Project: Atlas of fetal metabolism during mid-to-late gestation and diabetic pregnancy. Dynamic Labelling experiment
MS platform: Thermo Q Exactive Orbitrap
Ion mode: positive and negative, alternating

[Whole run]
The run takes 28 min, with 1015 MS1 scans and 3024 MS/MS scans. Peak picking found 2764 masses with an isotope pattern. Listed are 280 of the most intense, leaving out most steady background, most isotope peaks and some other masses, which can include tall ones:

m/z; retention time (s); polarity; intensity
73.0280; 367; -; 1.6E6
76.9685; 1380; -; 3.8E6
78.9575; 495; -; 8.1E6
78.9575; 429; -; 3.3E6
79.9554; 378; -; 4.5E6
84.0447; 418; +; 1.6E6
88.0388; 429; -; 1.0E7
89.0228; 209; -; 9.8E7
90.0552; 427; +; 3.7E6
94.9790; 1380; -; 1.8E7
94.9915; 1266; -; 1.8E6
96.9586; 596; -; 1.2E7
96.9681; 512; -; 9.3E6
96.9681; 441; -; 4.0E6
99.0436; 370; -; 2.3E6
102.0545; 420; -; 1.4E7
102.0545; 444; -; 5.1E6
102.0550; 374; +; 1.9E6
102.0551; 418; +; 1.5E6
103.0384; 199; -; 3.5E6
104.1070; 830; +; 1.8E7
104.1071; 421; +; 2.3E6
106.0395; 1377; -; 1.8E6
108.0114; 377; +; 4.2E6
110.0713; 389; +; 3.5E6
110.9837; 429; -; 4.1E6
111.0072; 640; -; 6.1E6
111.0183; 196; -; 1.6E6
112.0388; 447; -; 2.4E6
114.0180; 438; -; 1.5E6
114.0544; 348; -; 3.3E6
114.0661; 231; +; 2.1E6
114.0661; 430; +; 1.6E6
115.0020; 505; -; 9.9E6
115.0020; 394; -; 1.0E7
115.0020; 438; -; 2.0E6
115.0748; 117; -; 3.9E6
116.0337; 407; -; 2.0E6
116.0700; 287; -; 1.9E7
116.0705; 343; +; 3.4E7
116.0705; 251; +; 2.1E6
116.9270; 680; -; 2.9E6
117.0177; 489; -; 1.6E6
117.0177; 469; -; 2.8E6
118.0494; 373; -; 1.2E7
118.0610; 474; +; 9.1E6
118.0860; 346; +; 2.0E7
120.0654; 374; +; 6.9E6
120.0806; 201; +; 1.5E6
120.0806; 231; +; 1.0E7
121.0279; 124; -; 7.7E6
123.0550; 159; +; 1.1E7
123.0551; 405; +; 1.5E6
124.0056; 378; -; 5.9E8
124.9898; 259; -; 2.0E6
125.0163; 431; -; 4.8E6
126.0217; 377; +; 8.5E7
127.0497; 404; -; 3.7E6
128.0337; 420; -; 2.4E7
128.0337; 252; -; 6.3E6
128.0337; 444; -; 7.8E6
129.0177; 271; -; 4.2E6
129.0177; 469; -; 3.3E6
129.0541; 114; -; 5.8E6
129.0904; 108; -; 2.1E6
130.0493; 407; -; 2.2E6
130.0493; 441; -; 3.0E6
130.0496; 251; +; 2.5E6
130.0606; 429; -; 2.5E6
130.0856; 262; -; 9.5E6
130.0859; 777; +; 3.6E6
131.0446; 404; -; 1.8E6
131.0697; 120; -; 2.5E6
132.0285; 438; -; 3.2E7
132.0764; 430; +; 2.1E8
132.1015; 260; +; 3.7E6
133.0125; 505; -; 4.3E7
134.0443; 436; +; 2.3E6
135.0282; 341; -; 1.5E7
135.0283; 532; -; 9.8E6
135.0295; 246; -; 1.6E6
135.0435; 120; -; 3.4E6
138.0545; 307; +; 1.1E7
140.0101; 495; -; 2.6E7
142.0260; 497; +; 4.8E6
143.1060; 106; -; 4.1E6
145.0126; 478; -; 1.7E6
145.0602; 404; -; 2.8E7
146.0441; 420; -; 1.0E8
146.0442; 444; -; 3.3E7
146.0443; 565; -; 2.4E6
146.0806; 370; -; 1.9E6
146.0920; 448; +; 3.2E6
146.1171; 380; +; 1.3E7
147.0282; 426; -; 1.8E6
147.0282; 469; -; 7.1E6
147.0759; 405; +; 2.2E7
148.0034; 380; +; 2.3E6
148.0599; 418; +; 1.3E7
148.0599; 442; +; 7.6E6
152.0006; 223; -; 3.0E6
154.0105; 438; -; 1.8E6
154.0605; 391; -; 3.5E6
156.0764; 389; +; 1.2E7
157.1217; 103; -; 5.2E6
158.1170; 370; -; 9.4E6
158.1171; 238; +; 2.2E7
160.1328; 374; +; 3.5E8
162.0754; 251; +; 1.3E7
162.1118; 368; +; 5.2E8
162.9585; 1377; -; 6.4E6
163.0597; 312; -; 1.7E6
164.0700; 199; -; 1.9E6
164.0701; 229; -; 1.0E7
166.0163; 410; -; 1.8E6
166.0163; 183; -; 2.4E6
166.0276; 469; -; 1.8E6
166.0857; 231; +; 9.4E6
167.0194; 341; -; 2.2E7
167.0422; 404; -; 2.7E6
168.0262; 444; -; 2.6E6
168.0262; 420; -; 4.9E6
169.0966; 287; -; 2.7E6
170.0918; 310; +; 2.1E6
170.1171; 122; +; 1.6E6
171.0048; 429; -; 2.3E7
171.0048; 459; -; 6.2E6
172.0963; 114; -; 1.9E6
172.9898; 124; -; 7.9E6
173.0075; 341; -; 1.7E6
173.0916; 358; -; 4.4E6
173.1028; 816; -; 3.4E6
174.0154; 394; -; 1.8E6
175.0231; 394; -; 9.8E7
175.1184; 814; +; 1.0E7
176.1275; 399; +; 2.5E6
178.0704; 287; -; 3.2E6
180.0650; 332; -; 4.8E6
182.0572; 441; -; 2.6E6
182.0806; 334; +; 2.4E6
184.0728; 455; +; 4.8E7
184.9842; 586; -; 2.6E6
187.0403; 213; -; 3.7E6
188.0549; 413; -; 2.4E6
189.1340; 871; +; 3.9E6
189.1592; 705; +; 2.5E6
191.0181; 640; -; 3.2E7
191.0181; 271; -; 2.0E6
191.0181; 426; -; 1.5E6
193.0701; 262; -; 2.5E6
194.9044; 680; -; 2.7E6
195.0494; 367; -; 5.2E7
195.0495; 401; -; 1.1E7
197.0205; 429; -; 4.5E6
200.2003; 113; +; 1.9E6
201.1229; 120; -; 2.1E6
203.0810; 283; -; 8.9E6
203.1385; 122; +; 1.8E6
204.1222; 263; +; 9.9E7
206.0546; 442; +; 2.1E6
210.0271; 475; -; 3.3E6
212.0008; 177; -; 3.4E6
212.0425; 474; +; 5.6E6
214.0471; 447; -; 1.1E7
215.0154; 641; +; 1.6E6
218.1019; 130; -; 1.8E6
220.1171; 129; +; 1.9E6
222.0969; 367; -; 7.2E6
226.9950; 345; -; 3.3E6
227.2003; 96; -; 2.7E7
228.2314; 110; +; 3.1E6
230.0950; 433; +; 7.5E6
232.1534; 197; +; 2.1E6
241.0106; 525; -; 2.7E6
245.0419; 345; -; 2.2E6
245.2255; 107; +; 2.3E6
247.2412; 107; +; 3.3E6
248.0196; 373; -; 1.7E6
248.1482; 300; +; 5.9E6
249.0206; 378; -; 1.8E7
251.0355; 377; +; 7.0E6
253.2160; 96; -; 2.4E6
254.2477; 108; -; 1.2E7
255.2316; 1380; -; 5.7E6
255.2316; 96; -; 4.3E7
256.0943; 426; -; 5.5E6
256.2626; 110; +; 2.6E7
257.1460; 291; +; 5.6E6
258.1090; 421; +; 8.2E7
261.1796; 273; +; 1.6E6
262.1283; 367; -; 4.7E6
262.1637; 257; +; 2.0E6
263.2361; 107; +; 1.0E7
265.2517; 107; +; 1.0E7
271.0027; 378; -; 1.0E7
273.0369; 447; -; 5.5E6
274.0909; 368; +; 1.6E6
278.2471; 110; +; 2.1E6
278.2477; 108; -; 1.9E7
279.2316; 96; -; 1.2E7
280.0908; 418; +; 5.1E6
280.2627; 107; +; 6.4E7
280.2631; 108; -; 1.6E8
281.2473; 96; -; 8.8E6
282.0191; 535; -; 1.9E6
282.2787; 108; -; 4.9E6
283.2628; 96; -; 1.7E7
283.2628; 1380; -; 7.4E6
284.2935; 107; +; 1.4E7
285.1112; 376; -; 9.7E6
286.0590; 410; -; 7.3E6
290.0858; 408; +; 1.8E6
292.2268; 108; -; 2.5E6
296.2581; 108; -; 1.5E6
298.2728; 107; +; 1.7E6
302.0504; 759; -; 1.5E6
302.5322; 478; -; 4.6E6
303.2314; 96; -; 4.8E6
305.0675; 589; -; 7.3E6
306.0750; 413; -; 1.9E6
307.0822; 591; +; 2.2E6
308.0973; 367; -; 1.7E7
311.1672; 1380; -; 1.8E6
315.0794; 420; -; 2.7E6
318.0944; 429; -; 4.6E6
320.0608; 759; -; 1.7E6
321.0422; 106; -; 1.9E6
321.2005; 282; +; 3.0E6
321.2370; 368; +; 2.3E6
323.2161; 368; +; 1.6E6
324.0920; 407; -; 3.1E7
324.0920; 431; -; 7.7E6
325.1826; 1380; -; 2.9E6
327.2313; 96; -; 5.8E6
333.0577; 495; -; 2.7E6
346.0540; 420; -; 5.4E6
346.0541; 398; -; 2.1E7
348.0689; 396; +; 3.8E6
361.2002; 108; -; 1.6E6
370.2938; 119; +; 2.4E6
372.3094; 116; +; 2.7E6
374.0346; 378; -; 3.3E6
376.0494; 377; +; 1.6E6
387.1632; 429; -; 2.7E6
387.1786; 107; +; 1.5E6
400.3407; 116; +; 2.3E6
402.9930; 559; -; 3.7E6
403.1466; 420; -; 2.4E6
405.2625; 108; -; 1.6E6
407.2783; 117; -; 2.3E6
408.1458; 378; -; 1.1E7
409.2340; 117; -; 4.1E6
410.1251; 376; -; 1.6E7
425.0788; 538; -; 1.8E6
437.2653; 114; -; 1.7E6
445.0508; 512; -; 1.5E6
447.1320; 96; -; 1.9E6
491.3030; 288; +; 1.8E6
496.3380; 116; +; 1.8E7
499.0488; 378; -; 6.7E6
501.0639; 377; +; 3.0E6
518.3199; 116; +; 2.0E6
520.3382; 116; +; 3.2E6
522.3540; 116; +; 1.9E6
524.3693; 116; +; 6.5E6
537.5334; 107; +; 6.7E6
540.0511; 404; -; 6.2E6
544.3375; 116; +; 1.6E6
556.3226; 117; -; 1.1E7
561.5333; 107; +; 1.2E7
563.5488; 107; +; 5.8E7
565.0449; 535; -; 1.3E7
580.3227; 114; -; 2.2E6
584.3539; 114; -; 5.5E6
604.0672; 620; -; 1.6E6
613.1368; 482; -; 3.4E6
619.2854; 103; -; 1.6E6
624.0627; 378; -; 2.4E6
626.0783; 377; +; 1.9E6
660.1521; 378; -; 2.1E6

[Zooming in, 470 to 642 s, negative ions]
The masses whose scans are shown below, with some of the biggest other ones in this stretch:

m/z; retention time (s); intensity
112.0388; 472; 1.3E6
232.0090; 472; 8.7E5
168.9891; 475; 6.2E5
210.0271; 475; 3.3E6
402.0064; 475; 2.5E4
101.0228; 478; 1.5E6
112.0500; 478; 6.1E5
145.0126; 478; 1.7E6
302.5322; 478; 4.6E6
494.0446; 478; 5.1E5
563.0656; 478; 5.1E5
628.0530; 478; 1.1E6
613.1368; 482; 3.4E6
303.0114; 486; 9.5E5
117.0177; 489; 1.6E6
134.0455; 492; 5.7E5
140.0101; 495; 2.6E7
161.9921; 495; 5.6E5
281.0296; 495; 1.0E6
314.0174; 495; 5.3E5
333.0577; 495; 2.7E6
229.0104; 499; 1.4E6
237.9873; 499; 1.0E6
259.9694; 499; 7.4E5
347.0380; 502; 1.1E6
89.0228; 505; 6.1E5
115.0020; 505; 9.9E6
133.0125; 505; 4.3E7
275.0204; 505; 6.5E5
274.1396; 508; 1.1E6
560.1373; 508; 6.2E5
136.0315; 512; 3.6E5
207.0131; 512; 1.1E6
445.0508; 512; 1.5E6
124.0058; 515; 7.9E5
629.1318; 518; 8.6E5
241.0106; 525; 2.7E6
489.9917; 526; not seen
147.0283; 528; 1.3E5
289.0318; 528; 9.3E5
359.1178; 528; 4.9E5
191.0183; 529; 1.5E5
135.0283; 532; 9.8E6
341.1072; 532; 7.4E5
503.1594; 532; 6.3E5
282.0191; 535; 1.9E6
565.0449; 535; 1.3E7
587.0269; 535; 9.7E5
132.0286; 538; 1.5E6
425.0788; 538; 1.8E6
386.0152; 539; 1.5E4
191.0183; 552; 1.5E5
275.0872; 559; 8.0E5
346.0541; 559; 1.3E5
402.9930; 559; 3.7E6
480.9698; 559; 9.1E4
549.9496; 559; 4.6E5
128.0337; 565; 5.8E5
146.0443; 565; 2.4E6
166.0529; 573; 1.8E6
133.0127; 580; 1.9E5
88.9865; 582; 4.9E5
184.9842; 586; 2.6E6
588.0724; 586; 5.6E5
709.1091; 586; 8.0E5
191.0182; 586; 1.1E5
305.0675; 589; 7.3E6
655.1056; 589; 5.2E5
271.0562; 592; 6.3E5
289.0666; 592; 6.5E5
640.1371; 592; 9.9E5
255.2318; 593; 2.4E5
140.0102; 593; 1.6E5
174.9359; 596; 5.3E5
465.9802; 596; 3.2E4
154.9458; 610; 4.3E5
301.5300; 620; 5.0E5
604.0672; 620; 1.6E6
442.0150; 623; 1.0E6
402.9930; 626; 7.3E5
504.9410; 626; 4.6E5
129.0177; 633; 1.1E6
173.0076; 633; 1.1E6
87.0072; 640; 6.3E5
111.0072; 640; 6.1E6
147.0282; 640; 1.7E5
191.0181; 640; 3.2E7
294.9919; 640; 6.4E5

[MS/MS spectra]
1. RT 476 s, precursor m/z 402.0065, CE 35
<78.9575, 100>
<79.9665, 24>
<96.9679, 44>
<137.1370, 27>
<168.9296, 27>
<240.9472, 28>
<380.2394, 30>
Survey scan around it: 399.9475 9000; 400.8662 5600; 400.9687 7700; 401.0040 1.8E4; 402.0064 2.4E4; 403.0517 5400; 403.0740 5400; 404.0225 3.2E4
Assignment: Reads as inorganic or metal-containing ion. (p = 0.65)

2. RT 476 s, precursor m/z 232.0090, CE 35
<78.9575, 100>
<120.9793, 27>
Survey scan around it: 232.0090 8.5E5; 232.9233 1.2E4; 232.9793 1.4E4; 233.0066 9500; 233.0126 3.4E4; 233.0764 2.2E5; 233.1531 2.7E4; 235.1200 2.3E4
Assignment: Ion formula C4H8N3NaO5P-; adduct and structure open. Another ion of the same compound would help confirm this. Some main peaks are unassigned, so the spectrum may be mixed.

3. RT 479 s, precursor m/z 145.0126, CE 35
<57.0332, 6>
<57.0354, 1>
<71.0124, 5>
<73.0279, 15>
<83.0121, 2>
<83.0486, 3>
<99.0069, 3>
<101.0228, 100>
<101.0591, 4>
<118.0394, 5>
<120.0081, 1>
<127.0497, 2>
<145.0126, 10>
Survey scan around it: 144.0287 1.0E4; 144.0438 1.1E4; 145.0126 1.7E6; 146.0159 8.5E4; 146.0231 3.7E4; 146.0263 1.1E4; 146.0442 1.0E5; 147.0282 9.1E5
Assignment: [M-H]- of C5H6O5, probably Alpha-ketoglutaric acid, O=C(O)CCC(=O)C(=O)O.

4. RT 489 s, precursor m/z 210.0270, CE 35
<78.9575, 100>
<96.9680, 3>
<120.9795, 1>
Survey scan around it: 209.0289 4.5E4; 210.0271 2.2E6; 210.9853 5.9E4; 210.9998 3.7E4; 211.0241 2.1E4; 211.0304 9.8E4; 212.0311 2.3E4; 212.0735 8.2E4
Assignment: Tentative composition C4H9N3O5P-. The call may need more than this one scan. Some main peaks are unassigned, so the spectrum may be mixed.

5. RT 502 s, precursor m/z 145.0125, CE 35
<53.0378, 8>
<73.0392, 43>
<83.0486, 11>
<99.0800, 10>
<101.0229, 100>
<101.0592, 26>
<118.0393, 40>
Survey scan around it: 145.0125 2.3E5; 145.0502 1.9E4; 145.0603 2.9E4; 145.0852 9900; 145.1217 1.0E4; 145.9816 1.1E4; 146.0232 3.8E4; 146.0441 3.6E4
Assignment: Tentative composition C5H5O5-. This scan alone may not settle the call.

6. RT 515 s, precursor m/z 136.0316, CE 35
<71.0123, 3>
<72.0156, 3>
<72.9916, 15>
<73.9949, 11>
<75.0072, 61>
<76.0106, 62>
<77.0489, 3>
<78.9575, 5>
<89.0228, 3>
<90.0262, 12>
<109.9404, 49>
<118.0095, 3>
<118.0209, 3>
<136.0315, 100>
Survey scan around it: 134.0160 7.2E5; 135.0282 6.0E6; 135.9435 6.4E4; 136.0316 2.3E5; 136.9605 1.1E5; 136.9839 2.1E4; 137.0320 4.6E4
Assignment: Precursor loses CH2O2 to 90.0262, C2H4O2 to 76.0106.

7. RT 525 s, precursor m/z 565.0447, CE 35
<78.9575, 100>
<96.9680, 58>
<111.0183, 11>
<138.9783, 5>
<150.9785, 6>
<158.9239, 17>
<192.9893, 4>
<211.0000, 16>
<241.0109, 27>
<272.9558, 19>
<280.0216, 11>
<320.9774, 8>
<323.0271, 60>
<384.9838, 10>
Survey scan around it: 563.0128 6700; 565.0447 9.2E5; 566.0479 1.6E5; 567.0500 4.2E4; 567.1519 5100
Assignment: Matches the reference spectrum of Uridine diphosphate glucose. Formula C15H24N2O17P2, ion [M-H]-, structure O=c1nc(O)ccn1C1OC(COP(=O)(O)OP(=O)(O)OC2OC(CO)C(O)C(O)C2O)C(O)C1O. A positional isomer or stereoisomer could give the same spectrum.
Peaks: 280.0216: C8H11NO8P-; 384.9838: C9H11N2O11P2-

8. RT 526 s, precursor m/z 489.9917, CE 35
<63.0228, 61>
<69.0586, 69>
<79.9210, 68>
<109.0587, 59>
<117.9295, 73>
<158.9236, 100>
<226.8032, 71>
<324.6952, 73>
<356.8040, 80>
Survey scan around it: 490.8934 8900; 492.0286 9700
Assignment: Tentative composition C10H15N5O12P3-. Some main peaks are unassigned, so the spectrum may be mixed.

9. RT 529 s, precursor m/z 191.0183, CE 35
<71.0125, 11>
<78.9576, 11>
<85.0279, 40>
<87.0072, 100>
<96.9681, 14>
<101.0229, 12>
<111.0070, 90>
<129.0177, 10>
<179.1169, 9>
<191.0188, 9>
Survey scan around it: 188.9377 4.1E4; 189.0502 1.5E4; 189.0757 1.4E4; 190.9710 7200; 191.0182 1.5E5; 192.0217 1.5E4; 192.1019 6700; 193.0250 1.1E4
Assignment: Ion formula C6H7O7-; adduct and structure open. This scan alone may not settle the call. Some main peaks are unassigned, so the spectrum may be mixed.

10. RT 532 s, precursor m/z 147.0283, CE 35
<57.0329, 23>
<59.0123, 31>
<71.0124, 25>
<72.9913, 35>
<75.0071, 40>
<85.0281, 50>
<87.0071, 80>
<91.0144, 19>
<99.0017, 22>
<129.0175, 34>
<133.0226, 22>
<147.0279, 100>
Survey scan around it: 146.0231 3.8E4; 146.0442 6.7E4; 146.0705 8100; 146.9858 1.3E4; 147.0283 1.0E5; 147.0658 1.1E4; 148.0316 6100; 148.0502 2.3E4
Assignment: Precursor loses H2O to 129.0175, C2H4O2 to 87.0071.

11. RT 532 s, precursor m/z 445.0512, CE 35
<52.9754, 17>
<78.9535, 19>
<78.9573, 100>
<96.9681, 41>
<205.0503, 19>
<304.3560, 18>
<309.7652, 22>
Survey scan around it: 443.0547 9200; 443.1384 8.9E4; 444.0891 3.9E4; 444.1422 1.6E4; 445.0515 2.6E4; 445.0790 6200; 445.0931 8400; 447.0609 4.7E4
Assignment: Tentative composition C11H19N4O11P2-. Some main peaks are unassigned, so the spectrum may be mixed.

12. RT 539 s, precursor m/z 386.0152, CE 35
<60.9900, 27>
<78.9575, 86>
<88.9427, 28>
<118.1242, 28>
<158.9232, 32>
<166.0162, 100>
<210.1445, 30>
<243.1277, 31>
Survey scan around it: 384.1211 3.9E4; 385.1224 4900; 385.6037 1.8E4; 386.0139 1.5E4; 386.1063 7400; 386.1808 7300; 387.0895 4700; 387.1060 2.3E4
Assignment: Tentative composition C9H14N3O10P2-. Some main peaks are unassigned, so the spectrum may be mixed. The spectrum may be mixed.

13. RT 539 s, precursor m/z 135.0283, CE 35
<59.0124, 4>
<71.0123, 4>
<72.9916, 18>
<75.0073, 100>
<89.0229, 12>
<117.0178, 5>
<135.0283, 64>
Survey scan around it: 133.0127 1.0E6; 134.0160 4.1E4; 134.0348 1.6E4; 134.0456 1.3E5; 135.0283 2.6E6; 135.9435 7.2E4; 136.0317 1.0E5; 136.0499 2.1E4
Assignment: Ion formula C4H7O5-; adduct and structure open. Some main peaks are unassigned, so the spectrum may be mixed.

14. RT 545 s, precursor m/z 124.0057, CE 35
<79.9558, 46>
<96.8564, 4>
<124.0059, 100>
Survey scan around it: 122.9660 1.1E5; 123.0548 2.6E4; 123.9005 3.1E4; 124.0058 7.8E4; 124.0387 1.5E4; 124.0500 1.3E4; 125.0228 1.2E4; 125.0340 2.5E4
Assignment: Reads as inorganic or metal-containing ion. This scan alone may not settle the call. (p = 0.78)

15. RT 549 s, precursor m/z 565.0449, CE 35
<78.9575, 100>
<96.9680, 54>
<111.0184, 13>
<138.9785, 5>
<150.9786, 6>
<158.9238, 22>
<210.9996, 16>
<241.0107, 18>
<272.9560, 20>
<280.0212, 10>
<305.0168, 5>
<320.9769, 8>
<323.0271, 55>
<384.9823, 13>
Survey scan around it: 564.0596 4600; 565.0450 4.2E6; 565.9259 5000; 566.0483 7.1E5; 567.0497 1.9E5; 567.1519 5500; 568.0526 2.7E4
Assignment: Putatively Uridine diphosphate glucose (C15H24N2O17P2, [M-H]-): O=c1nc(O)ccn1C1OC(COP(=O)(O)OP(=O)(O)OC2OC(CO)C(O)C(O)C2O)C(O)C1O No standard was run, so an isomer is possible. (Nucleosides, nucleotides, and analogues / Pyrimidine nucleotides).
Peaks: 280.0212: C8H11NO8P-

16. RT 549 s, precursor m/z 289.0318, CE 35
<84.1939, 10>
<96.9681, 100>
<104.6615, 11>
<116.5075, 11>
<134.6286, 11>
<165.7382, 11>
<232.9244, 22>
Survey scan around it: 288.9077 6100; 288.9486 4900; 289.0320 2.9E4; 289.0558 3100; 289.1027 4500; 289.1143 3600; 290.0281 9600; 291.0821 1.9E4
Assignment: Ion formula C7H14O10P-; adduct and structure open. This scan alone may not settle the call. Some main peaks are unassigned, so the spectrum may be mixed.

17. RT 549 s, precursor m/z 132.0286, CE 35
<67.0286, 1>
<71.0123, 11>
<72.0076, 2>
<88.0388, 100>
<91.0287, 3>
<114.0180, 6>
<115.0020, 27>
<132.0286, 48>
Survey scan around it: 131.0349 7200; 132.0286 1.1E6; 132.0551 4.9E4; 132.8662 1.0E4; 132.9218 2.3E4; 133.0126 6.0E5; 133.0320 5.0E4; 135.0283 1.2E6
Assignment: Precursor loses NH3 to 115.0020, CO2 to 88.0388.

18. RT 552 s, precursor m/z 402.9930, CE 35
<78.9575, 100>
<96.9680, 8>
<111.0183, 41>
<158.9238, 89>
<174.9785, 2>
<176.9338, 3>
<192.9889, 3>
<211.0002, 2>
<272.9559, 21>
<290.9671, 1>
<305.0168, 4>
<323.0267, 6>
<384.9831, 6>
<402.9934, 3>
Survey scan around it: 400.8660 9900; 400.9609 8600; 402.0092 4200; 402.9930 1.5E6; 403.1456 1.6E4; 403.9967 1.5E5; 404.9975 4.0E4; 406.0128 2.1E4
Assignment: [M-H]- of C9H14N2O12P2, probably Uridine 5'-diphosphate, O=c1ccn(C2OC(COP(=O)(O)OP(=O)(O)O)C(O)C2O)c(=O)[nH]1. Some main peaks are unassigned, so the spectrum may be mixed.

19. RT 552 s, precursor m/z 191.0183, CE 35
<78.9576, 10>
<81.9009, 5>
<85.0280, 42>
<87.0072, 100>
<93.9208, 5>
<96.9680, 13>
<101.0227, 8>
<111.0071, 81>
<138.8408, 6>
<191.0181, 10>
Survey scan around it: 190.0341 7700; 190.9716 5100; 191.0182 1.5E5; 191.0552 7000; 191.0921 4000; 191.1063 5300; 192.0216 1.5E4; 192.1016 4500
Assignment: Tentative composition C6H7O7-. This scan alone may not settle the call. Some main peaks are unassigned, so the spectrum may be mixed.

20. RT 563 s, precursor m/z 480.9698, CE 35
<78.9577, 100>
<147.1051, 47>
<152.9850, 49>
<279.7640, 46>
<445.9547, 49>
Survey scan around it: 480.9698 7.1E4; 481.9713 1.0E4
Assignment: Reads as inorganic or metal-containing ion. (p = 0.65)

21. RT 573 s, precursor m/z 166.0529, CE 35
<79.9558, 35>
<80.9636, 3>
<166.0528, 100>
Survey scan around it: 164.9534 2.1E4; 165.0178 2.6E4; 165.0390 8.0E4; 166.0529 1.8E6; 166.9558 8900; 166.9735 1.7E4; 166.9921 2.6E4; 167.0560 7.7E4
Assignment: Tentative composition C7H9N3P-. Possibly formed in the source.

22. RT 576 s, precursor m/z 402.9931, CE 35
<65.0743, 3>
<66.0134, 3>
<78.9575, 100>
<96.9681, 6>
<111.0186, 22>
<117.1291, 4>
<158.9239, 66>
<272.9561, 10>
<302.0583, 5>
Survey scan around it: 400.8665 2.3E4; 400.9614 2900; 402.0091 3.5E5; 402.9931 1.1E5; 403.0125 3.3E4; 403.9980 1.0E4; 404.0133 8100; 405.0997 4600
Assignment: [M-H]- of C9H14N2O12P2, probably Uridine 5'-diphosphate, O=c1ccn(C2OC(COP(=O)(O)OP(=O)(O)O)C(O)C2O)c(=O)[nH]1. Some main peaks are unassigned, so the spectrum may be mixed.

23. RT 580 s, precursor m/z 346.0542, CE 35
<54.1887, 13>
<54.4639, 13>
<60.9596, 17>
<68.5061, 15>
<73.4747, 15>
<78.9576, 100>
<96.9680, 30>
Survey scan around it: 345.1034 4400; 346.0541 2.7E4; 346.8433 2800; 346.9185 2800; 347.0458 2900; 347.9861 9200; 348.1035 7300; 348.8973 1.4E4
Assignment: Likely formula C10H14N5O7P ([M-H]-, ion C10H13N5O7P-). Some main peaks are unassigned, so the spectrum may be mixed.

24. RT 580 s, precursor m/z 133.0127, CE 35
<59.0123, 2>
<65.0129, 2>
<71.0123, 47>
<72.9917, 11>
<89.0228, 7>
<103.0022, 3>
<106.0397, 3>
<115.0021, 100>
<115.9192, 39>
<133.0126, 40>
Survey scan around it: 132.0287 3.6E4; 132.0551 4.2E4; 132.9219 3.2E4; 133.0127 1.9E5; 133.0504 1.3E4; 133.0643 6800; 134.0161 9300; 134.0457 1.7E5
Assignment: Ion formula C4H5O5-; adduct and structure open. Another ion of the same compound would help confirm this.

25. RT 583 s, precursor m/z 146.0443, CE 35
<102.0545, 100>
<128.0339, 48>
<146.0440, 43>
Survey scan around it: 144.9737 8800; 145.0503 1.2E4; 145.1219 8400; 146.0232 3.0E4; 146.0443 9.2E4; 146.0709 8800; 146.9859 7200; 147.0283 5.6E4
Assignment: Tentative composition C5H8NO4-. This scan alone may not settle the call.

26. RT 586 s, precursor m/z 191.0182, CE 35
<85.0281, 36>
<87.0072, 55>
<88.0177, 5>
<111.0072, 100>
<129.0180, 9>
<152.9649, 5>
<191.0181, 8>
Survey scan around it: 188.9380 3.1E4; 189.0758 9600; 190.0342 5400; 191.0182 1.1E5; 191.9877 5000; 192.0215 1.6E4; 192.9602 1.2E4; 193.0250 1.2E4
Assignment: Ion formula C6H7O7-; adduct and structure open. This scan alone may not settle the call. Some main peaks are unassigned, so the spectrum may be mixed.

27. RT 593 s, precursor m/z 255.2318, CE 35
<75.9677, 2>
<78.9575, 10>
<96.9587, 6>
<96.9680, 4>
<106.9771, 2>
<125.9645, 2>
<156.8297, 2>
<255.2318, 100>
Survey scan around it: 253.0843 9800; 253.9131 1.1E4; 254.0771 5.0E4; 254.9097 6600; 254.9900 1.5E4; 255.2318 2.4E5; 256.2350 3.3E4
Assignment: Tentative composition C16H31O2-.

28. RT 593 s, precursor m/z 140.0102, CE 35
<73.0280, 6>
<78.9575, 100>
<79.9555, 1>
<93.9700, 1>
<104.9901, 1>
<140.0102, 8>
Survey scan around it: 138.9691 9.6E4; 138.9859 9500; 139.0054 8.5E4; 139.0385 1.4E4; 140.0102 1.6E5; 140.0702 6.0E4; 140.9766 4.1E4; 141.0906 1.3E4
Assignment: Tentative composition C2H7NO4P-. This scan alone may not settle the call. Some main peaks are unassigned, so the spectrum may be mixed.

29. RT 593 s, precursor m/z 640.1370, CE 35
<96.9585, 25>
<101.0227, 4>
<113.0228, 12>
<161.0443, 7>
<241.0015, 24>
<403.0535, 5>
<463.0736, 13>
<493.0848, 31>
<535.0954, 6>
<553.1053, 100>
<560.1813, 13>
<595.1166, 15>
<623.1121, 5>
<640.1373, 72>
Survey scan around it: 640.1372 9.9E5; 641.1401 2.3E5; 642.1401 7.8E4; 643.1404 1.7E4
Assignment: Tentative composition C20H34NO20S-. (p = 0.59).
Peaks: 241.0015: C6H9O8S-; 403.0535: C12H19O13S-; 560.1813: C20H34NO17- loss of SO3; 595.1166: C19H31O19S- loss of CH3NO; 623.1121: C20H31O20S- loss of NH3; 640.1373: C20H34NO20S- precursor

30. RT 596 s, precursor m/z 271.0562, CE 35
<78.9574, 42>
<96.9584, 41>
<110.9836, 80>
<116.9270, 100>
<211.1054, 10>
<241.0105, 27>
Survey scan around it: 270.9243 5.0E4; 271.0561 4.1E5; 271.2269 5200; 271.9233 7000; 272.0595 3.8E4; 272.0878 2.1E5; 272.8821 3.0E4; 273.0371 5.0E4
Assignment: Reads as inorganic or metal-containing ion. (p = 0.80)

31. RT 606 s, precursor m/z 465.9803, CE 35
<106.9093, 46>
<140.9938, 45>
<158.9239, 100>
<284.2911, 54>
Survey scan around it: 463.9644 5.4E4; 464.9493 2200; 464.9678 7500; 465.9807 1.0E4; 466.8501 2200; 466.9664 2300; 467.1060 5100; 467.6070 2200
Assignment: Likely formula C9H16N3O13P3 ([M-H]-, ion C9H15N3O13P3-). Some main peaks are unassigned, so the spectrum may be mixed.

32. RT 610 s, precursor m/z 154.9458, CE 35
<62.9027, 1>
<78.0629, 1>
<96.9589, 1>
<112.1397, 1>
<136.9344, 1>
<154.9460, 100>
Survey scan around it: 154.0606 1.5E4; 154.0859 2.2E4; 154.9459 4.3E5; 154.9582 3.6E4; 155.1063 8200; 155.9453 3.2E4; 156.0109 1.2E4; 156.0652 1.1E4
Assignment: Reads as inorganic or metal-containing ion. (p = 0.65)

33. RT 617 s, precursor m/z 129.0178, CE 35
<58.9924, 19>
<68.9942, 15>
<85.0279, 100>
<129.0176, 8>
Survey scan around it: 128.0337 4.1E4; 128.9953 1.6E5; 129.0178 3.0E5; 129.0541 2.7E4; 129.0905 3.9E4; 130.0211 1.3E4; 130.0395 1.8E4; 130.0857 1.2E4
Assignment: Tentative composition C5H5O4-.

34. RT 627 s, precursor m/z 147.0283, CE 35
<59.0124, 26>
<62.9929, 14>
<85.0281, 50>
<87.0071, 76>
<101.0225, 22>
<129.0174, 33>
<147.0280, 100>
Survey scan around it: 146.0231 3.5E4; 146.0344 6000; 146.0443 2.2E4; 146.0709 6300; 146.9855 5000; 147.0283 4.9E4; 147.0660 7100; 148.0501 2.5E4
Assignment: Precursor loses H2O to 129.0174, CH2O2 to 101.0225, C2H4O2 to 87.0071.

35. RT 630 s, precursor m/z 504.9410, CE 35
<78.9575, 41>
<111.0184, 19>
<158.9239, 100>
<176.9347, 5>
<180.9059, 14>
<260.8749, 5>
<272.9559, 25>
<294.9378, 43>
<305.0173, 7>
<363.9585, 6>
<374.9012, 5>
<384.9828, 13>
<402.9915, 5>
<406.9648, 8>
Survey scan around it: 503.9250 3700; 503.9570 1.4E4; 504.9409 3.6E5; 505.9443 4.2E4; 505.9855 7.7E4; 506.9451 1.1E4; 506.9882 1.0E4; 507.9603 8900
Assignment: Reads as inorganic or metal-containing ion. (p = 0.80)

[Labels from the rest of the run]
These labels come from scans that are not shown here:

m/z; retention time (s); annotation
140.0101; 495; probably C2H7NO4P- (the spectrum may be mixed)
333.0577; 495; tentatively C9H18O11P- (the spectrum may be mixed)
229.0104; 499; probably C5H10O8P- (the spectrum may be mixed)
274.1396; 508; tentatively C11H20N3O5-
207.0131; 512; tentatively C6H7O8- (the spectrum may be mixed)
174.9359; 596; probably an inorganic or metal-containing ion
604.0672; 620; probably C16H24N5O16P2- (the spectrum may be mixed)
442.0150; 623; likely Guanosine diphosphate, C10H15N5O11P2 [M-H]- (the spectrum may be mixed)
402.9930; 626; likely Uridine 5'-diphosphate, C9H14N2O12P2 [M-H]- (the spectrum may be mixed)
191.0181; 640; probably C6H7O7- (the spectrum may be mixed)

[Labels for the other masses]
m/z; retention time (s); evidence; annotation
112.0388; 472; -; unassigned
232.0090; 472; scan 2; probably C4H8N3NaO5P- (the spectrum may be mixed)
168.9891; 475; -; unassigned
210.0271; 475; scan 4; tentatively C4H9N3O5P- (the spectrum may be mixed)
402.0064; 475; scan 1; probably an inorganic or metal-containing ion
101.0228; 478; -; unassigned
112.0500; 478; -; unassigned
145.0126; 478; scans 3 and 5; likely Alpha-ketoglutaric acid, C5H6O5 [M-H]-
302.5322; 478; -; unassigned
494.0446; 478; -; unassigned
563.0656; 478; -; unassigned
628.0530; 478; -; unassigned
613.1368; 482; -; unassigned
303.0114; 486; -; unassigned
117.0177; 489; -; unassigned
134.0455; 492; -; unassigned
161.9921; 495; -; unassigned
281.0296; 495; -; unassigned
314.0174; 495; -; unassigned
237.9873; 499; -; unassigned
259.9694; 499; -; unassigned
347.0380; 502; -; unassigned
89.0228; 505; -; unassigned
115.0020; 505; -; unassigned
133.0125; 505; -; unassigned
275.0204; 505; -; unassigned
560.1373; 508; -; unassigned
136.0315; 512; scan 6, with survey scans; probably an isotope peak of 135.0282
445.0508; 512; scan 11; tentatively C11H19N4O11P2- (the spectrum may be mixed)
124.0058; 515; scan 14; probably an inorganic or metal-containing ion
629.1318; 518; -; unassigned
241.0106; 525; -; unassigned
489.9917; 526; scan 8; tentatively C10H15N5O12P3- (the spectrum may be mixed) (not in the survey scan, so doubtful)
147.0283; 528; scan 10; unassigned
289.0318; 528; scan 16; probably C7H14O10P- (the spectrum may be mixed)
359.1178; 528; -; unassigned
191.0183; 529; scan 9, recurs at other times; probably C6H7O7- (the spectrum may be mixed) (perhaps background, or a peak's tail)
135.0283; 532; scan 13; probably C4H7O5- (the spectrum may be mixed)
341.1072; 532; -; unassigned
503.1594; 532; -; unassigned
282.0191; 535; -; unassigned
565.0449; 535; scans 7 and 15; putatively Uridine diphosphate glucose or an isomer, C15H24N2O17P2 [M-H]-
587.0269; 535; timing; probably [M+Na-2H]- of the molecule that gives 565.0449 (putatively Uridine diphosphate glucose or an isomer)
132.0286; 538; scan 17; unassigned
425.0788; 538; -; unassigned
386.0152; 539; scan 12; tentatively C9H14N3O10P2- (the spectrum may be mixed)
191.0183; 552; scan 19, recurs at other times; tentatively C6H7O7- (the spectrum may be mixed) (perhaps background, or a peak's tail)
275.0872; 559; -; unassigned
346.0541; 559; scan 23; probably C10H14N5O7P [M-H]- (the spectrum may be mixed)
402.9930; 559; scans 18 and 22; likely Uridine 5'-diphosphate, C9H14N2O12P2 [M-H]- (the spectrum may be mixed)
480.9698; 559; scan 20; probably an inorganic or metal-containing ion
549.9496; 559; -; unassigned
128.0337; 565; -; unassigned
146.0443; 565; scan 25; tentatively C5H8NO4-
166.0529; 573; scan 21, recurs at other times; tentatively C7H9N3P- (perhaps background, or a peak's tail)
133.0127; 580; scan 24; probably C4H5O5-
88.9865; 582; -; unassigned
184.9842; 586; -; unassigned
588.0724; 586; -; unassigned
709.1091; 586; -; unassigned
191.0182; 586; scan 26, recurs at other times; probably C6H7O7- (the spectrum may be mixed) (perhaps background, or a peak's tail)
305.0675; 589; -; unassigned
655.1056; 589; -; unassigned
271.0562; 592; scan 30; probably an inorganic or metal-containing ion
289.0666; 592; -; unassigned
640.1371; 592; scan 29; tentatively C20H34NO20S-
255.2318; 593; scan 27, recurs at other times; tentatively C16H31O2- (perhaps background, or a peak's tail)
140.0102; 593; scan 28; tentatively C2H7NO4P- (the spectrum may be mixed)
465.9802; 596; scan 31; probably C9H16N3O13P3 [M-H]- (the spectrum may be mixed)
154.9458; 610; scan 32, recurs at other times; probably an inorganic or metal-containing ion (perhaps background, or a peak's tail)
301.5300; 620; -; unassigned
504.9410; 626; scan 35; probably an inorganic or metal-containing ion
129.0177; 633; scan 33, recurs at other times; tentatively C5H5O4- (perhaps background, or a peak's tail)
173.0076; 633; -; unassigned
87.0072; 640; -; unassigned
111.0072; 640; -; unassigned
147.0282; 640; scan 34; unassigned
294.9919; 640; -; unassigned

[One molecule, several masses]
- At 535 s, 2 masses probably come from one molecule, putatively Uridine diphosphate glucose or an isomer (C15H24N2O17P2): 565.0449 [M-H]- and 587.0269 [M+Na-2H]-.